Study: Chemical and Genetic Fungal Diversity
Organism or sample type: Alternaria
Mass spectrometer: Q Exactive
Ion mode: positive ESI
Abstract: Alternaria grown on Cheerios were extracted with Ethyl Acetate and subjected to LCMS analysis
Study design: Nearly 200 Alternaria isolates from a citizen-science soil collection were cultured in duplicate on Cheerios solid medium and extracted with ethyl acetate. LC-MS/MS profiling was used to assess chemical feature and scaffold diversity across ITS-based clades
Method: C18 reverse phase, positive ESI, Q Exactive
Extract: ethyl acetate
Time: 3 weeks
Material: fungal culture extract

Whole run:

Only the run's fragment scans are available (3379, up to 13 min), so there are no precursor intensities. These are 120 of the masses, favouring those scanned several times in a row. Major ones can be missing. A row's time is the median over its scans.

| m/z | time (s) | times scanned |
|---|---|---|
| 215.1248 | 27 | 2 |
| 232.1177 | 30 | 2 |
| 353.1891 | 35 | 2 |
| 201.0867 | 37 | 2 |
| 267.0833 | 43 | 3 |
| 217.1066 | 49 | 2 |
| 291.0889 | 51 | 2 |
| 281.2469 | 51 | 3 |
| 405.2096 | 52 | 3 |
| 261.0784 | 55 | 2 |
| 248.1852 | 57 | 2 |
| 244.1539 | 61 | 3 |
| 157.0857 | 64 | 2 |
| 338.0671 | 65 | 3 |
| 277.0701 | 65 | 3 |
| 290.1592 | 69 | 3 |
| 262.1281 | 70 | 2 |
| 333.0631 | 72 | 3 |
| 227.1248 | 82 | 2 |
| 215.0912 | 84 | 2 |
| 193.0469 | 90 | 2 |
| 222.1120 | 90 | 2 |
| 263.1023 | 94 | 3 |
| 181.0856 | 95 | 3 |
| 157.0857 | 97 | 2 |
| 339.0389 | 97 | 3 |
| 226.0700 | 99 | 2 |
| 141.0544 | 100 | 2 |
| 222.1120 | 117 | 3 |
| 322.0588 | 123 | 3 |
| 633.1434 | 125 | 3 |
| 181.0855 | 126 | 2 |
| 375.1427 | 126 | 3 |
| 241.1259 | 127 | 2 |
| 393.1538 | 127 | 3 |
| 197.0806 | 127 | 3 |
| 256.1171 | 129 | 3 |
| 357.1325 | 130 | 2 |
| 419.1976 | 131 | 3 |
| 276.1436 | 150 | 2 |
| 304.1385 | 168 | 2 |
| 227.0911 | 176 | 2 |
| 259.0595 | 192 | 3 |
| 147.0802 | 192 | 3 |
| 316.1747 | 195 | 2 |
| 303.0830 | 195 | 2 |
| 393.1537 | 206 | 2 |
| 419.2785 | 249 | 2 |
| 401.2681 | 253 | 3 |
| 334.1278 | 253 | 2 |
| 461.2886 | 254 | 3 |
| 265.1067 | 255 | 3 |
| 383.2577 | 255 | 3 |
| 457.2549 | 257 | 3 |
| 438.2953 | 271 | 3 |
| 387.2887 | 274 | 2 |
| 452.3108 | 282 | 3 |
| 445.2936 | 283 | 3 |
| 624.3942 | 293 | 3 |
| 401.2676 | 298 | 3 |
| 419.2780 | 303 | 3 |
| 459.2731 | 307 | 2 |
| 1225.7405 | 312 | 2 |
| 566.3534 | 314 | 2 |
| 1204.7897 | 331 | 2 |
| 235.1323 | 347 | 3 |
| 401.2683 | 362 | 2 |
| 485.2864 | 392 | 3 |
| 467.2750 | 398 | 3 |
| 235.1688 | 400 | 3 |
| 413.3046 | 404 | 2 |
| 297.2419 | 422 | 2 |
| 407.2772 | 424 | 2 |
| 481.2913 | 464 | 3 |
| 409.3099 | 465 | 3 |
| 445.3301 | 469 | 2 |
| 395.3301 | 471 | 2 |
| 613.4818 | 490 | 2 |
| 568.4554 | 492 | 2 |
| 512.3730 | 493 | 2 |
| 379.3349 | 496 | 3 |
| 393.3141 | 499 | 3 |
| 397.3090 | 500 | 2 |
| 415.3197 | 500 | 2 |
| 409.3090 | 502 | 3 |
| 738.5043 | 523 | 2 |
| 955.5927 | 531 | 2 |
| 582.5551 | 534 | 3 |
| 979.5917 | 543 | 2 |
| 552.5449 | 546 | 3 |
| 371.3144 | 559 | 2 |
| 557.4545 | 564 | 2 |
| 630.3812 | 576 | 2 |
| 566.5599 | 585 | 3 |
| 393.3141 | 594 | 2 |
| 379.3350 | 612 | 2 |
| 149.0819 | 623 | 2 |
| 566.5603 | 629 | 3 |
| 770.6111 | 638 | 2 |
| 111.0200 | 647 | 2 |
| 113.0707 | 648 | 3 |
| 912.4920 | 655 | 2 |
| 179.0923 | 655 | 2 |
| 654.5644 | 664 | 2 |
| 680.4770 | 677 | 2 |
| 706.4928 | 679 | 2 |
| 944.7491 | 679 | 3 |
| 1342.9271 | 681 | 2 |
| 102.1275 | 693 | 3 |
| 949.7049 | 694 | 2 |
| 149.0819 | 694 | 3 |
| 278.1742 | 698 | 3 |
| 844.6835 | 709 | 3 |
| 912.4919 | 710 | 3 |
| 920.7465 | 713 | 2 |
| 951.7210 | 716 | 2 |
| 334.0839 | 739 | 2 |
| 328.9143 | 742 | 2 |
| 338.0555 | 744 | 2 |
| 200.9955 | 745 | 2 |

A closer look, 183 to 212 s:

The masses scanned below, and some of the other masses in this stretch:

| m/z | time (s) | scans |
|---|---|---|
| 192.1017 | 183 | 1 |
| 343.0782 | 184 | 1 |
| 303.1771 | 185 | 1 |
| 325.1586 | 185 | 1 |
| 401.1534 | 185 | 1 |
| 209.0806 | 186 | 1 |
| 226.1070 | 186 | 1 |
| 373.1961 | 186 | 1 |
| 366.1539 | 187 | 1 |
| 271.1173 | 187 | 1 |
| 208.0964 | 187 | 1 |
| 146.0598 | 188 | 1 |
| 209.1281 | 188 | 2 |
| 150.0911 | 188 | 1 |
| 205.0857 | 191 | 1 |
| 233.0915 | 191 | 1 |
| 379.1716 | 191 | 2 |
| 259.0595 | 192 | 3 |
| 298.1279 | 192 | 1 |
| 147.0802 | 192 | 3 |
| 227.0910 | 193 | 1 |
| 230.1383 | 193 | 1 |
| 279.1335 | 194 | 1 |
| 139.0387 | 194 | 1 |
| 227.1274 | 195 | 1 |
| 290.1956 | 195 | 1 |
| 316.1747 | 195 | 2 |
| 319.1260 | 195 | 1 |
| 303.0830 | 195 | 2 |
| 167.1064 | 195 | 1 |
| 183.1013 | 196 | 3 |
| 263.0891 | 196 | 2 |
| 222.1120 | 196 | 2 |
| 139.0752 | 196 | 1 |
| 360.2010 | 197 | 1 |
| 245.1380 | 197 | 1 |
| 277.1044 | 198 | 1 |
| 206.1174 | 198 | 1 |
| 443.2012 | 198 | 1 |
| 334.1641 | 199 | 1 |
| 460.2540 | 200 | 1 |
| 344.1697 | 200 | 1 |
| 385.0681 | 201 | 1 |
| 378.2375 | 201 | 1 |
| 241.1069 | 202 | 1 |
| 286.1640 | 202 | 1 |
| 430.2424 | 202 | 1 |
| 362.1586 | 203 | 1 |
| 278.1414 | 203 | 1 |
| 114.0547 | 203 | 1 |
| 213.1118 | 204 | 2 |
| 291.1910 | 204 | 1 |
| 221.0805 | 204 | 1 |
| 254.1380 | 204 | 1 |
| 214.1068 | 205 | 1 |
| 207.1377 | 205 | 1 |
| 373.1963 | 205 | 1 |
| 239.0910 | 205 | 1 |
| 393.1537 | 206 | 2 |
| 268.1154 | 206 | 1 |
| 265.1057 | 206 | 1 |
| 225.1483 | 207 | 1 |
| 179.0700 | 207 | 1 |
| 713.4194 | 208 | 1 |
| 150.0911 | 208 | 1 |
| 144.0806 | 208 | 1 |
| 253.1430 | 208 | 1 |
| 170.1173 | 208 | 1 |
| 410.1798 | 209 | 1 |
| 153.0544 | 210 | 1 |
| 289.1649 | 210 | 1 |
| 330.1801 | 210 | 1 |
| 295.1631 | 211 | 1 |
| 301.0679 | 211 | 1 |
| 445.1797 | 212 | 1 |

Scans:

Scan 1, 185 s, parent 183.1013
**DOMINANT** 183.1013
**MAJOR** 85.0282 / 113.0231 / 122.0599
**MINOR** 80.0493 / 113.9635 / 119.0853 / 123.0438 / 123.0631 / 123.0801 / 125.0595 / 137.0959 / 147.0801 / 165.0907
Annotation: C10H15O3+; most likely C10H14O3 as [M+H]+. No structure assigned.
Fragment ions:
85.0282 C4H5O2+ (C6H10O lost)
113.0231 C5H5O3+ (C5H10 lost)
119.0853 C9H11+ (CH2O2 + H2O lost)
123.0438 C7H7O2+ (C3H8O lost)
123.0801 C8H11O+ (C2H4O2 lost)
125.0595 C7H9O2+ (C3H6O lost)
137.0959 C9H13O+ (CH2O2 lost)
147.0801 C10H11O+ (2 H2O lost)
165.0907 C10H13O2+ (H2O lost)
183.1013 C10H15O3+ (precursor)

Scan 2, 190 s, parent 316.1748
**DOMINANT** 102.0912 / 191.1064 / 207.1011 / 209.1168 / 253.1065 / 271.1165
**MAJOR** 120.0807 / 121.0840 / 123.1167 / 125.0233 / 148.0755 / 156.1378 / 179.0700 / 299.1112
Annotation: Ion formula C15H26NO6+; adduct and structure open.
Fragment ions:
123.1167 C9H15+ (C6H11NO6 lost)
125.0233 C6H5O3+ (C9H21NO3 lost)
156.1378 C9H18NO+ (C6H8O5 lost)
191.1064 C12H15O2+
207.1011 C12H15O3+
209.1168 C12H17O3+ (C3H9NO3 lost)
253.1065 C13H17O5+
271.1165 C13H19O6+ (C2H7N lost)

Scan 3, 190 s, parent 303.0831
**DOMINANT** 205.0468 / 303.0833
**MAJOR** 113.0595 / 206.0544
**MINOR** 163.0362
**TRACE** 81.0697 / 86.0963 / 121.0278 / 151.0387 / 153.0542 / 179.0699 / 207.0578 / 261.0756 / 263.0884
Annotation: C14H16NaO6+; most likely C14H16O6 as [M+Na]+. No structure assigned.
Chance of each structure for C14H16O6 [M+Na]+:
COc1cc(C(C)(O)C2OC(=O)C=C2C)oc(=O)c1C (in silico) 0.14
COC1=CC(=O)OC2(C)C1C1C(OC)=CC(=O)OC12C 0.04
not listed 0.82
Fragment ions:
113.0595 C6H9O2+ (C8H7NaO4 lost)
151.0387 C8H7O3+ (C6H9NaO3 lost)
153.0542 C8H9O3+ (C6H7NaO3 lost)
163.0362 C7H8NaO3+ (C7H8O3 lost)
205.0468 C9H10NaO4+ (C5H6O2 lost)
206.0544 C9H11NaO4+•
303.0833 C14H16NaO6+ (precursor)

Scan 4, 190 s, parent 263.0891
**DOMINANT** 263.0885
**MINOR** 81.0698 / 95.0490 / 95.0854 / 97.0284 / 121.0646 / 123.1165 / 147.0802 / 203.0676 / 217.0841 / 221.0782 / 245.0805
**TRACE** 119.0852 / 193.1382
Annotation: Best ion formula, uncertain: C12H16NaO5+. This scan alone may not settle the call.
Fragment ions:
81.0698 C6H9+ (C6H7NaO5 lost)
95.0490 C6H7O+ (C6H9NaO4 lost)
95.0854 C7H11+ (C5H5NaO5 lost)
97.0284 C5H5O2+ (C7H11NaO3 lost)
119.0852 C9H11+ (C3H5NaO5 lost)
121.0646 C8H9O+ (C4H7NaO4 lost)
123.1165 C9H15+ (C3HNaO5 lost)
147.0802 C10H11O+ (C2H5NaO4 lost)
203.0676 C10H12NaO3+ (C2H4O2 lost)
217.0841 C11H14NaO3+ (CH2O2 lost)
221.0782 C10H14NaO4+ (C2H2O lost)
263.0885 C12H16NaO5+ (precursor)

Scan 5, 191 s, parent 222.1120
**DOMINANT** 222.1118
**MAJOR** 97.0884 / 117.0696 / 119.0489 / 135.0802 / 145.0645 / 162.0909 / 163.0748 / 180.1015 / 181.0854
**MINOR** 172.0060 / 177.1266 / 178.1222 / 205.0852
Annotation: Ion formula C12H16NO3+; adduct and structure open.
Fragment ions:
117.0696 C9H9+ (C3H7NO3 lost)
119.0489 C8H7O+ (C4H9NO2 lost)
135.0802 C9H11O+ (C3H5NO2 lost)
145.0645 C10H9O+ (C2H7NO2 lost)
162.0909 C10H12NO+ (C2H4O2 lost)
163.0748 C10H11O2+ (C2H5NO lost)
178.1222 C11H16NO+ (CO2 lost)
180.1015 C10H14NO2+ (C2H2O lost)
181.0854 C10H13O3+ (C2H3N lost)
205.0852 C12H13O3+ (NH3 lost)
222.1118 C12H16NO3+ (precursor)

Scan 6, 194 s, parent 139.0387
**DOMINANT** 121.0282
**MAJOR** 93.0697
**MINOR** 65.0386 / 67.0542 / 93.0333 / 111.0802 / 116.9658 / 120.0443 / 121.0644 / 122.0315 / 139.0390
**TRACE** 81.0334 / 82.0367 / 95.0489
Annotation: C7H7O3+; most likely C7H6O3 as [M+H]+. No structure assigned.
Chance of each structure for C7H6O3 [M+H]+:
3-(furan-2-yl)prop-2-enoic acid, O=C(O)C=Cc1ccco1 0.07
5-(2-oxopropylidene)furan-2-one, CC(=O)C=C1C=CC(=O)O1 0.05
not listed 0.88
Fragment ions:
65.0386 C5H5+ (C2H2O3 lost)
67.0542 C5H7+ (C2O3 lost)
81.0334 C5H5O+ (C2H2O2 lost)
93.0333 C6H5O+ (CH2O2 lost)
95.0489 C6H7O+ (CO2 lost)
121.0282 C7H5O2+ (H2O lost)
139.0390 C7H7O3+ (precursor)

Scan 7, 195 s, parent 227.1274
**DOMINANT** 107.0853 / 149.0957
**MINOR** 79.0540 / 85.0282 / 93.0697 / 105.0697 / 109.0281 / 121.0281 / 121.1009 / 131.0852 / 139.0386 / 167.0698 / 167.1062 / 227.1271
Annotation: C12H19O4+; most likely C12H18O4 as [M+H]+. No structure assigned.
Fragment ions:
79.0540 C6H7+ (C6H12O4 lost)
85.0282 C4H5O2+ (C8H14O2 lost)
93.0697 C7H9+ (C5H10O4 lost)
105.0697 C8H9+ (C4H10O4 lost)
107.0853 C8H11+ (C4H8O4 lost)
109.0281 C6H5O2+ (C6H14O2 lost)
121.0281 C7H5O2+
121.1009 C9H13+ (C3H6O4 lost)
131.0852 C10H11+
139.0386 C7H7O3+ (C5H12O lost)
149.0957 C10H13O+ (C2H6O3 lost)
167.0698 C9H11O3+ (C3H8O lost)
167.1062 C10H15O2+ (C2H4O2 lost)
227.1271 C12H19O4+ (precursor)

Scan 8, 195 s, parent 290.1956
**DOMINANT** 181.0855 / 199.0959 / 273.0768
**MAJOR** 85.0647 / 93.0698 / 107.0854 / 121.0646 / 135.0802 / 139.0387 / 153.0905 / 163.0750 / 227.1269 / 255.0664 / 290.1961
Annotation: Best ion formula, uncertain: C14H28NO5+.
Fragment ions:
85.0647 C5H9O+
93.0698 C7H9+
107.0854 C8H11+
121.0646 C8H9O+
135.0802 C9H11O+
139.0387 C7H7O3+
153.0905 C9H13O2+
227.1269 C12H19O4+
290.1961 C14H28NO5+ (precursor)

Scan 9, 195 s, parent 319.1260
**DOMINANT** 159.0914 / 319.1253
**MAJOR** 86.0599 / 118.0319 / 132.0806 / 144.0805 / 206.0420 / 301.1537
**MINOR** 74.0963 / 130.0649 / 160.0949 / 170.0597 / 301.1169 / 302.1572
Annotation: C14H20N2NaO5+; most likely C14H20N2O5 as [M+Na]+. No structure assigned. This scan alone may not settle the call.
Fragment ions:
74.0963 C4H12N+
86.0599 C4H8NO+
130.0649 C9H8N+ (C5H12NNaO5 lost)
132.0806 C9H10N+ (C5H10NNaO5 lost)
144.0805 C10H10N+ (C4H10NNaO5 lost)
159.0914 C10H11N2+ (C4H9NaO5 lost)
170.0597 C11H8NO+
206.0420 C8H9NNaO4+ (C6H11NO lost)
319.1253 C14H20N2NaO5+ (precursor)

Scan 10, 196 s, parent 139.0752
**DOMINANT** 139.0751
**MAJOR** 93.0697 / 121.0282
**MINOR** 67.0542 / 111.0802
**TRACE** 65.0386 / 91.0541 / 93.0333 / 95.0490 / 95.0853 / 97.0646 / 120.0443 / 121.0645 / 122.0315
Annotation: Ion formula C8H11O2+; adduct and structure open.
Fragment ions:
65.0386 C5H5+ (C3H6O2 lost)
67.0542 C5H7+ (C3H4O2 lost)
91.0541 C7H7+ (CH4O2 lost)
93.0333 C6H5O+ (C2H6O lost)
93.0697 C7H9+ (CH2O2 lost)
95.0490 C6H7O+ (C2H4O lost)
95.0853 C7H11+ (CO2 lost)
97.0646 C6H9O+ (C2H2O lost)
111.0802 C7H11O+ (CO lost)
121.0645 C8H9O+ (H2O lost)
139.0751 C8H11O2+ (precursor)

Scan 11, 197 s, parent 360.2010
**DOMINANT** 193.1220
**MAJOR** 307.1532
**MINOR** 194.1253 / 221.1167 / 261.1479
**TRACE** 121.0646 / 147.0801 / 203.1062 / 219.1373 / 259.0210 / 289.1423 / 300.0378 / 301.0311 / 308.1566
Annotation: C17H30NO7+; most likely C17H26O7 as [M+NH4]+. No structure assigned.
Fragment ions:
193.1220 C12H17O2+ (C5H13NO5 lost)
219.1373 C14H19O2+
261.1479 C16H21O3+
307.1532 C17H23O5+ (2 H2O + NH3 lost)

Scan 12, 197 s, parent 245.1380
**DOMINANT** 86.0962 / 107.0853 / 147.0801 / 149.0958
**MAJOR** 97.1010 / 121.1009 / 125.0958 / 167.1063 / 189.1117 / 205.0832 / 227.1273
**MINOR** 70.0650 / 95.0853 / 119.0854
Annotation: Mass differences fit H2O to 227.1273. Low-mass fragments fit 125.0958 C8H13O+, 121.1009 C9H13+, 107.0853 C8H11+, 97.1010 C7H13+, 95.0853 C7H11+, 86.0962 C5H12N+, 70.0650 C4H8N+. Often a marker: 86.0962 (leucine or isoleucine immonium), 70.0650 (proline immonium); isomers are possible. Formula: undetermined. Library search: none.

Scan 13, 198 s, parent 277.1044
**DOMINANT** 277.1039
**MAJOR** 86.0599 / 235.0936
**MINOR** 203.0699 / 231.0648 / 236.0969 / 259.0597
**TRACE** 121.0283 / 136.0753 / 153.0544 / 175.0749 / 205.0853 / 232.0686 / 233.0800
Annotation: Best ion formula, uncertain: C13H18NaO5+. This ion alone may not settle the call.

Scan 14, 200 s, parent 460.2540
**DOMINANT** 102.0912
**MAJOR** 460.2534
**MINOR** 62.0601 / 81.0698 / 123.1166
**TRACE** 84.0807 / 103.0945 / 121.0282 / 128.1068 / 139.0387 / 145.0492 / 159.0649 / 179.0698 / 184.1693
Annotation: Best ion formula, uncertain: C22H38NO9+. This scan alone may not settle the call.
Fragment ions:
62.0601 C2H8NO+
81.0698 C6H9+
102.0912 C5H12NO+
123.1166 C9H15+
128.1068 C7H14NO+
159.0649 C7H11O4+
179.0698 C10H11O3+
460.2534 C22H38NO9+ (precursor)

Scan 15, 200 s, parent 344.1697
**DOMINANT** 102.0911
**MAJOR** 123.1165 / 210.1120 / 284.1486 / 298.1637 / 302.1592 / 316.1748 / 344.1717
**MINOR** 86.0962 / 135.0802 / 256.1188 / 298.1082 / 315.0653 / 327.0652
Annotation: Ion formula C16H26NO7+; adduct and structure open.
Fragment ions:
86.0962 C5H12N+
102.0911 C5H12NO+
123.1165 C9H15+
135.0802 C9H11O+
210.1120 C11H16NO3+ (C5H10O4 lost)
284.1486 C14H22NO5+ (C2H4O2 lost)
298.1637 C15H24NO5+ (CH2O2 lost)
302.1592 C14H24NO6+ (C2H2O lost)
316.1748 C15H26NO6+ (CO lost)
344.1717 C16H26NO7+ (precursor)

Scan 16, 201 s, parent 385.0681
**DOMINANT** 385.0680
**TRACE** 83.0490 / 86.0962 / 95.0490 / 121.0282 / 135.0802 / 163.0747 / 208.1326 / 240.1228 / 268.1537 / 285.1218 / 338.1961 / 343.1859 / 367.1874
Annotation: Low-mass fragments fit 135.0802 C9H11O+, 95.0490 C6H7O+, 86.0962 C5H12N+, 83.0490 C5H7O+. Often a marker: 86.0962 (leucine or isoleucine immonium); isomers are possible. Formula: undetermined. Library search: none.

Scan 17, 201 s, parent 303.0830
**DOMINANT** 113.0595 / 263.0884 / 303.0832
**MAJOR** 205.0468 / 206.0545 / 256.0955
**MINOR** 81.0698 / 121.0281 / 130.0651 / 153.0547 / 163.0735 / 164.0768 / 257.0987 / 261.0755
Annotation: C14H16NaO6+; most likely C14H16O6 as [M+Na]+. No structure assigned.
Fragment ions:
81.0698 C6H9+
113.0595 C6H9O2+ (C8H7NaO4 lost)
121.0281 C7H5O2+ (C7H11NaO4 lost)
153.0547 C8H9O3+ (C6H7NaO3 lost)
163.0735 C8H12NaO2+ (C6H4O4 lost)
205.0468 C9H10NaO4+ (C5H6O2 lost)
206.0545 C9H11NaO4+•
261.0755 C14H13O5+
303.0832 C14H16NaO6+ (precursor)

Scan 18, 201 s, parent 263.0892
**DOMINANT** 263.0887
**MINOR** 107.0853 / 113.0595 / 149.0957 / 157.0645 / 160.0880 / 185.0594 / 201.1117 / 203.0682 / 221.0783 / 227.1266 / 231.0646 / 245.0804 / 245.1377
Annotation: C12H16NaO5+; most likely C12H16O5 as [M+Na]+. No structure assigned. This scan alone may not settle the call.
Fragment ions:
107.0853 C8H11+ (C4H5NaO5 lost)
113.0595 C6H9O2+ (C6H7NaO3 lost)
149.0957 C10H13O+ (C2H3NaO4 lost)
157.0645 C11H9O+
160.0880 C11H12O+•
185.0594 C12H9O2+
203.0682 C10H12NaO3+ (C2H4O2 lost)
221.0783 C10H14NaO4+ (C2H2O lost)
263.0887 C12H16NaO5+ (precursor)

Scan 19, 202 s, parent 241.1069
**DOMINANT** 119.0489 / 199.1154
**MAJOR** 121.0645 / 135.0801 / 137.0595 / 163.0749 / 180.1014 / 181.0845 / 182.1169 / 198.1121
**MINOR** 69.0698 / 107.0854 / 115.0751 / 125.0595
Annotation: C12H17O5+; most likely C12H16O5 as [M+H]+. No structure assigned.
Fragment ions:
69.0698 C5H9+ (C7H8O5 lost)
107.0854 C8H11+ (C4H6O5 lost)
115.0751 C6H11O2+ (C6H6O3 lost)
119.0489 C8H7O+ (C4H10O4 lost)
121.0645 C8H9O+ (C4H8O4 lost)
125.0595 C7H9O2+ (C5H8O3 lost)
135.0801 C9H11O+ (C3H6O4 lost)
137.0595 C8H9O2+ (C4H8O3 lost)
163.0749 C10H11O2+ (C2H6O3 lost)

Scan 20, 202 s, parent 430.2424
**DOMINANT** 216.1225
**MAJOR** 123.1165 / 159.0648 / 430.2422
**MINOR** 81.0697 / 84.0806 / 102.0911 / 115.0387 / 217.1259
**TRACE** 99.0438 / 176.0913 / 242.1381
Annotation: [M+H]+ of C21H35NO8, probably COC(=O)CCC(=O)OCCN1C(C)(C)CC(OC(=O)CCC(=O)OC)CC1(C)C. Class: Carboxylic acids and derivatives.
Chance of each structure for C21H35NO8 [M+H]+:
COC(=O)CCC(=O)OCCN1C(C)(C)CC(OC(=O)CCC(=O)OC)CC1(C)C 0.78
not listed 0.22
Fragment ions:
81.0697 C6H9+
84.0806 C5H10N+ tetrahydropyridinium (piperidine type)
102.0911 C5H12NO+
115.0387 C5H7O3+ from *C(=O)CCC(=O)OC
123.1165 C9H15+
159.0648 C7H11O4+ from *CCOC(=O)CCC(=O)OC
176.0913 C7H14NO4+
216.1225 C10H18NO4+
242.1381 C12H20NO4+ (C9H16O4 lost)
430.2422 C21H36NO8+ (precursor)

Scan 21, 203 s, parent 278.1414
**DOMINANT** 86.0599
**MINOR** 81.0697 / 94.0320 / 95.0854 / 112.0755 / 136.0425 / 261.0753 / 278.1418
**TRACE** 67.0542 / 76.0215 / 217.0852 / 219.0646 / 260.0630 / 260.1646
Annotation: Ranked ion formulas (unconfirmed): C12H24NO4S+ 0.59. The first would be C12H23NO4S as [M+H]+. If C12H24NO4S+: assigned ions: 136.0425 C4H10NO2S+, 112.0755 C6H10NO+, 95.0854 C7H11+, 94.0320 C2H8NOS+, 86.0599 C4H8NO+, 81.0697 C6H9+, 76.0215 C2H6NS+, 67.0542 C5H7+. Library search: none.

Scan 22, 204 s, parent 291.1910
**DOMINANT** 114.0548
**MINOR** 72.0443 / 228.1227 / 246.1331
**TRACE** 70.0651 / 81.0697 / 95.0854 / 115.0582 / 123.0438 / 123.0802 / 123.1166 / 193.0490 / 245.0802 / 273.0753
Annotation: Best ion formula, uncertain: C13H27N2O5+. This ion alone may not settle the call.
Fragment ions:
70.0651 C4H8N+
72.0443 C3H6NO+
81.0697 C6H9+
95.0854 C7H11+ (C6H16N2O5 lost)
114.0548 C5H8NO2+ (C8H19NO3 lost)
228.1227 C11H18NO4+
246.1331 C11H20NO5+ (C2H7N lost)

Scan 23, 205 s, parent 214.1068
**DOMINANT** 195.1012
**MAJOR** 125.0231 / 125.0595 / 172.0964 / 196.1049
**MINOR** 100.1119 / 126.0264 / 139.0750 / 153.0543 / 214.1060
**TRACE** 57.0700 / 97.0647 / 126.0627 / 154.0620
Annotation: Best ion formula, uncertain: C10H16NO4+.

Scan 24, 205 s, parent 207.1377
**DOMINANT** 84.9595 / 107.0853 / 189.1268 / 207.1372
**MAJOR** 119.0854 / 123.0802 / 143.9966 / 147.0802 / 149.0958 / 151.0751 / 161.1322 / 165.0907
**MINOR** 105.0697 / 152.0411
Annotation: Mass differences fit H2O to 189.1268, C3H6 to 165.0907, CH2O2 to 161.1322, C4H8 to 151.0751. Low-mass fragments fit 161.1322 C12H17+, 151.0751 C9H11O2+, 149.0958 C10H13O+, 123.0802 C8H11O+, 119.0854 C9H11+, 107.0853 C8H11+, 105.0697 C8H9+. Formula: undetermined. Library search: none.

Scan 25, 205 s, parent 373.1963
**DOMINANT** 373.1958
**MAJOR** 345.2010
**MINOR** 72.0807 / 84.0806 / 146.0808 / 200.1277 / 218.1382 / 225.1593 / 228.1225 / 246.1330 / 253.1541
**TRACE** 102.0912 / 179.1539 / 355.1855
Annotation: C17H29N2O7+; most likely C17H28N2O7 as [M+H]+. No structure assigned.
Fragment ions:
72.0807 C4H10N+
84.0806 C5H10N+
102.0912 C5H12NO+
146.0808 C6H12NO3+
179.1539 C11H19N2+ (C6H10O7 lost)
200.1277 C10H18NO3+ (C7H11NO4 lost)
218.1382 C10H20NO4+ (C7H9NO3 lost)
225.1593 C12H21N2O2+ (C5H8O5 lost)
228.1225 C11H18NO4+ (C6H11NO3 lost)
246.1330 C11H20NO5+ (C6H9NO2 lost)
253.1541 C13H21N2O3+ (C4H8O4 lost)
345.2010 C16H29N2O6+ (CO lost)
355.1855 C17H27N2O6+ (H2O lost)
373.1958 C17H29N2O7+ (precursor)

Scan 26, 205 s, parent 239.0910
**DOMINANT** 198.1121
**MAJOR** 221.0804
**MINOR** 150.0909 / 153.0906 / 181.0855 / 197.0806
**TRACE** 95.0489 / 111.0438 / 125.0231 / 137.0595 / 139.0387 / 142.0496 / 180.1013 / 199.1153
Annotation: C12H15O5+; most likely C12H14O5 as [M+H]+. No structure assigned. Some main peaks are unassigned, so the spectrum may be mixed.

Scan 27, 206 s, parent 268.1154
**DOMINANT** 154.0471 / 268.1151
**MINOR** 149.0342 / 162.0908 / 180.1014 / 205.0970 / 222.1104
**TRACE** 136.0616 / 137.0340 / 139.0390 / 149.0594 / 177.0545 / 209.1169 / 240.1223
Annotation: Best ion formula, uncertain: C11H19NNaO5+. This ion alone may not settle the call.
Fragment ions:
139.0390 C7H7O3+
154.0471 C5H9NNaO3+ (C6H10O2 lost)
162.0908 C10H12NO+
180.1014 C10H14NO2+
222.1104 C10H17NNaO3+ (CH2O2 lost)
268.1151 C11H19NNaO5+ (precursor)

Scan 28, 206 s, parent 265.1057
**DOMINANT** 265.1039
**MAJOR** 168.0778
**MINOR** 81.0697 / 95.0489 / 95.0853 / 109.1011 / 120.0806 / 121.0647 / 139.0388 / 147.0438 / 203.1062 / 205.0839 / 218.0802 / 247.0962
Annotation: Mass differences fit H2O to 247.0962, C2H4O2 to 205.0839. Low-mass fragments fit 139.0388 C7H7O3+, 121.0647 C8H9O+, 120.0806 C8H10N+, 109.1011 C8H13+, 95.0853 C7H11+, 95.0489 C6H7O+, 81.0697 C6H9+. Often a marker: 120.0806 (phenylalanine immonium); isomers are possible. Formula: undetermined. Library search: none.

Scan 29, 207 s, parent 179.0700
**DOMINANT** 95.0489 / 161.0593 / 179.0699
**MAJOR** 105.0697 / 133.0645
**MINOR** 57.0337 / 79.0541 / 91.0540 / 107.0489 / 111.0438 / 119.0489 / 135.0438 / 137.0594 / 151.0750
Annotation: Ion formula C10H11O3+; adduct and structure open.
Fragment ions:
57.0337 C3H5O+ (C7H6O2 lost)
79.0541 C6H7+ (C4H4O3 lost)
91.0540 C7H7+ (C3H4O3 lost)
95.0489 C6H7O+ (C4H4O2 lost)
105.0697 C8H9+ (C2H2O3 lost)
107.0489 C7H7O+ (C3H4O2 lost)
111.0438 C6H7O2+ (C4H4O lost)
119.0489 C8H7O+ (C2H4O2 lost)
133.0645 C9H9O+ (CH2O2 lost)
135.0438 C8H7O2+ (C2H4O lost)
137.0594 C8H9O2+ (C2H2O lost)
151.0750 C9H11O2+ (CO lost)
161.0593 C10H9O2+ (H2O lost)
179.0699 C10H11O3+ (precursor)

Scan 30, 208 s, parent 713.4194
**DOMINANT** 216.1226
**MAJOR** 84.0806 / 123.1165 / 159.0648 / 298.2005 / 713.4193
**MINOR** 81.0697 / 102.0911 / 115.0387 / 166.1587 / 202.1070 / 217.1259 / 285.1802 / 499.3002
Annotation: Best ion formula, uncertain: C36H61N2O12+.
Fragment ions:
81.0697 C6H9+
84.0806 C5H10N+
102.0911 C5H12NO+
115.0387 C5H7O3+
123.1165 C9H15+
159.0648 C7H11O4+
166.1587 C11H20N+
202.1070 C9H16NO4+
216.1226 C10H18NO4+
285.1802 C14H25N2O4+
298.2005 C16H28NO4+
499.3002 C25H43N2O8+
713.4193 C36H61N2O12+ (precursor)

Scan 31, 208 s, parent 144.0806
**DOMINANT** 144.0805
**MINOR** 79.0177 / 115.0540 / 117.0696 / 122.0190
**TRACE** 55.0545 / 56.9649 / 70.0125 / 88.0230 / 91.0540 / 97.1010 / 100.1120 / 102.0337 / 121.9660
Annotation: Ion formula C10H10N+; adduct and structure open.
Fragment ions:
91.0540 C7H7+ (C3H3N lost)
115.0540 C9H7+ (CH3N lost)
117.0696 C9H9+ (HCN lost)
144.0805 C10H10N+ (precursor)

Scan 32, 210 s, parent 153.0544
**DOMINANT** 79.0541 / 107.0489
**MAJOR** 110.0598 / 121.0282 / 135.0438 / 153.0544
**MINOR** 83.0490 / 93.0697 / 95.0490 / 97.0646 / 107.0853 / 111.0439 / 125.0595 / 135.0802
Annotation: C8H9O3+; most likely C8H8O3 as [M+H]+. No structure assigned.
Chance of each structure for C8H8O3 [M+H]+:
6,8a-dihydro-4aH-pyrano[3,2-b]pyran-2-one, O=C1C=CC2OCC=CC2O1 0.06
CC1OC1C=C1C=CC(=O)O1 (in silico) 0.06
5-[(E)-4-hydroxybut-2-enylidene]furan-2-one, O=C1C=CC(=CC=CCO)O1 0.03
not listed 0.85
Fragment ions:
79.0541 C6H7+ (C2H2O3 lost)
83.0490 C5H7O+ (C3H2O2 lost)
95.0490 C6H7O+ (C2H2O2 lost)
97.0646 C6H9O+ (C2O2 lost)
107.0489 C7H7O+ (CH2O2 lost)
111.0439 C6H7O2+ (C2H2O lost)
121.0282 C7H5O2+ (CH4O lost)
125.0595 C7H9O2+ (CO lost)
135.0438 C8H7O2+ (H2O lost)
153.0544 C8H9O3+ (precursor)

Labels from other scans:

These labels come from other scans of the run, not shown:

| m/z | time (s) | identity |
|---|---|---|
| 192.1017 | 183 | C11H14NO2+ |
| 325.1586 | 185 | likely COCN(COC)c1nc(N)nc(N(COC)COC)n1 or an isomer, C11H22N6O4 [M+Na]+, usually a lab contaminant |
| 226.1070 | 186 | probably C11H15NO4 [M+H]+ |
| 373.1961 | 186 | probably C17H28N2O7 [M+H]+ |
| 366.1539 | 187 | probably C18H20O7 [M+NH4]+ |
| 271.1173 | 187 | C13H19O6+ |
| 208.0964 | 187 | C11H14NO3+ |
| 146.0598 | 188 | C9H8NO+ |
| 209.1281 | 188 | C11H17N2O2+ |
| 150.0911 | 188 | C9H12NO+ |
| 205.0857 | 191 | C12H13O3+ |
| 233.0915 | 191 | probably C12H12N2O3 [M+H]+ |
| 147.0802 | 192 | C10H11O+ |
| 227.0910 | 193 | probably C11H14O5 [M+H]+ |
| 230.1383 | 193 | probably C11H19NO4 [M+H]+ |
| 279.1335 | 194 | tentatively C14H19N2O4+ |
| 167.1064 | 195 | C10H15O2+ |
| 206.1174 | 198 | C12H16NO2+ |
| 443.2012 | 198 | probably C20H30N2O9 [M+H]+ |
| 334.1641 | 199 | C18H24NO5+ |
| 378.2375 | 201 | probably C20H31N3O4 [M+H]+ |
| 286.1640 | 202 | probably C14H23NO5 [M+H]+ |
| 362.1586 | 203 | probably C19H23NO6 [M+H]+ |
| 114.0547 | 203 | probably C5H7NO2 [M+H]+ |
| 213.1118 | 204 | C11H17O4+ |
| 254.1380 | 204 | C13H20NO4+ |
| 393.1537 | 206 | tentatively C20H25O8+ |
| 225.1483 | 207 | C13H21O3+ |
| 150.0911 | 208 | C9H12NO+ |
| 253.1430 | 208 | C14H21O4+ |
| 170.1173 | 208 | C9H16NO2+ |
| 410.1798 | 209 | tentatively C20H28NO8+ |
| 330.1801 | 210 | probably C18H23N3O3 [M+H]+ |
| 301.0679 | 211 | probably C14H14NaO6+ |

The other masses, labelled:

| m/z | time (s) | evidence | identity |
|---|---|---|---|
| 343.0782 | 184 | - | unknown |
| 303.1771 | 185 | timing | probably [M+H]+ of the molecule that gives 325.1586 (likely COCN(COC)c1nc(N)nc(N(COC)COC)n1 or an isomer), usually a lab contaminant |
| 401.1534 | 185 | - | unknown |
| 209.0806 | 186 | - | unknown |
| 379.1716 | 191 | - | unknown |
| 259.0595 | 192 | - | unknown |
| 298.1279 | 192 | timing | probably [M+NH4]+ of the molecule that gives 303.0830 (C14H16O6) |
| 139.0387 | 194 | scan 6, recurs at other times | probably C7H6O3 [M+H]+ (perhaps background, or a peak's tail) |
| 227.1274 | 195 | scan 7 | probably C12H18O4 [M+H]+ |
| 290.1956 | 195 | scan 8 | tentatively C14H28NO5+ |
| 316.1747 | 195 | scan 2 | C15H26NO6+ |
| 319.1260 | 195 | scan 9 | probably C14H20N2O5 [M+Na]+ |
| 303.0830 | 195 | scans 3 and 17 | probably C14H16O6 [M+Na]+ |
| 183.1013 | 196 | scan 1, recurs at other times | probably C10H14O3 [M+H]+ (perhaps background, or a peak's tail) |
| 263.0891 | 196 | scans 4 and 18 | probably C12H16O5 [M+Na]+ |
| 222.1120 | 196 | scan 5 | C12H16NO3+ |
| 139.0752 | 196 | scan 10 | C8H11O2+ |
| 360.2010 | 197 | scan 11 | probably C17H26O7 [M+NH4]+ |
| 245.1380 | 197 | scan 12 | unknown |
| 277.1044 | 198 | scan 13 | tentatively C13H18NaO5+ |
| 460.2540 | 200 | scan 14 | tentatively C22H38NO9+ |
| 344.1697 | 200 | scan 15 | C16H26NO7+ |
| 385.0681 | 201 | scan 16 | unknown |
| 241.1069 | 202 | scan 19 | probably C12H16O5 [M+H]+ |
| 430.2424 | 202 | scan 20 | likely COC(=O)CCC(=O)OCCN1C(C)(C)CC(OC(=O)CCC(=O)OC)CC1(C)C, C21H35NO8 [M+H]+, usually a lab contaminant |
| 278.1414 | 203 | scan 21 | unknown |
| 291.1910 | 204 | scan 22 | tentatively C13H27N2O5+ |
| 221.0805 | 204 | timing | probably [M+H-H2O]+ of the molecule that gives 239.0910 (C12H14O5) |
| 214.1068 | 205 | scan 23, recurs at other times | tentatively C10H16NO4+ (perhaps background, or a peak's tail) |
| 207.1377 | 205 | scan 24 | unknown |
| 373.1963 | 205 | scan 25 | probably C17H28N2O7 [M+H]+ |
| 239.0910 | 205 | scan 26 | probably C12H14O5 [M+H]+ (the spectrum may be mixed) |
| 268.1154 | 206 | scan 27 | tentatively C11H19NNaO5+ |
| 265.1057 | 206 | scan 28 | unknown |
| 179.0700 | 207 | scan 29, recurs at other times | C10H11O3+ (perhaps background, or a peak's tail) |
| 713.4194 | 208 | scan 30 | tentatively C36H61N2O12+ |
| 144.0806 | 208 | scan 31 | C10H10N+ |
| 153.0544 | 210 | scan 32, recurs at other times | probably C8H8O3 [M+H]+ (perhaps background, or a peak's tail) |
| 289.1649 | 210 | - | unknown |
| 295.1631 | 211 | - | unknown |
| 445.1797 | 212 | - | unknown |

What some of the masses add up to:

- At 185 s, 2 masses probably come from one molecule, likely COCN(COC)c1nc(N)nc(N(COC)COC)n1 or an isomer (C11H22N6O4), usually a lab contaminant: 325.1586 [M+Na]+ and 303.1771 [M+H]+.
- At 195 s, 2 masses probably come from one molecule, C14H16O6: 303.0830 [M+Na]+ and 298.1279 [M+NH4]+.
- At 205 s, 2 masses probably come from one molecule, C12H14O5: 239.0910 [M+H]+ and 221.0805 [M+H-H2O]+.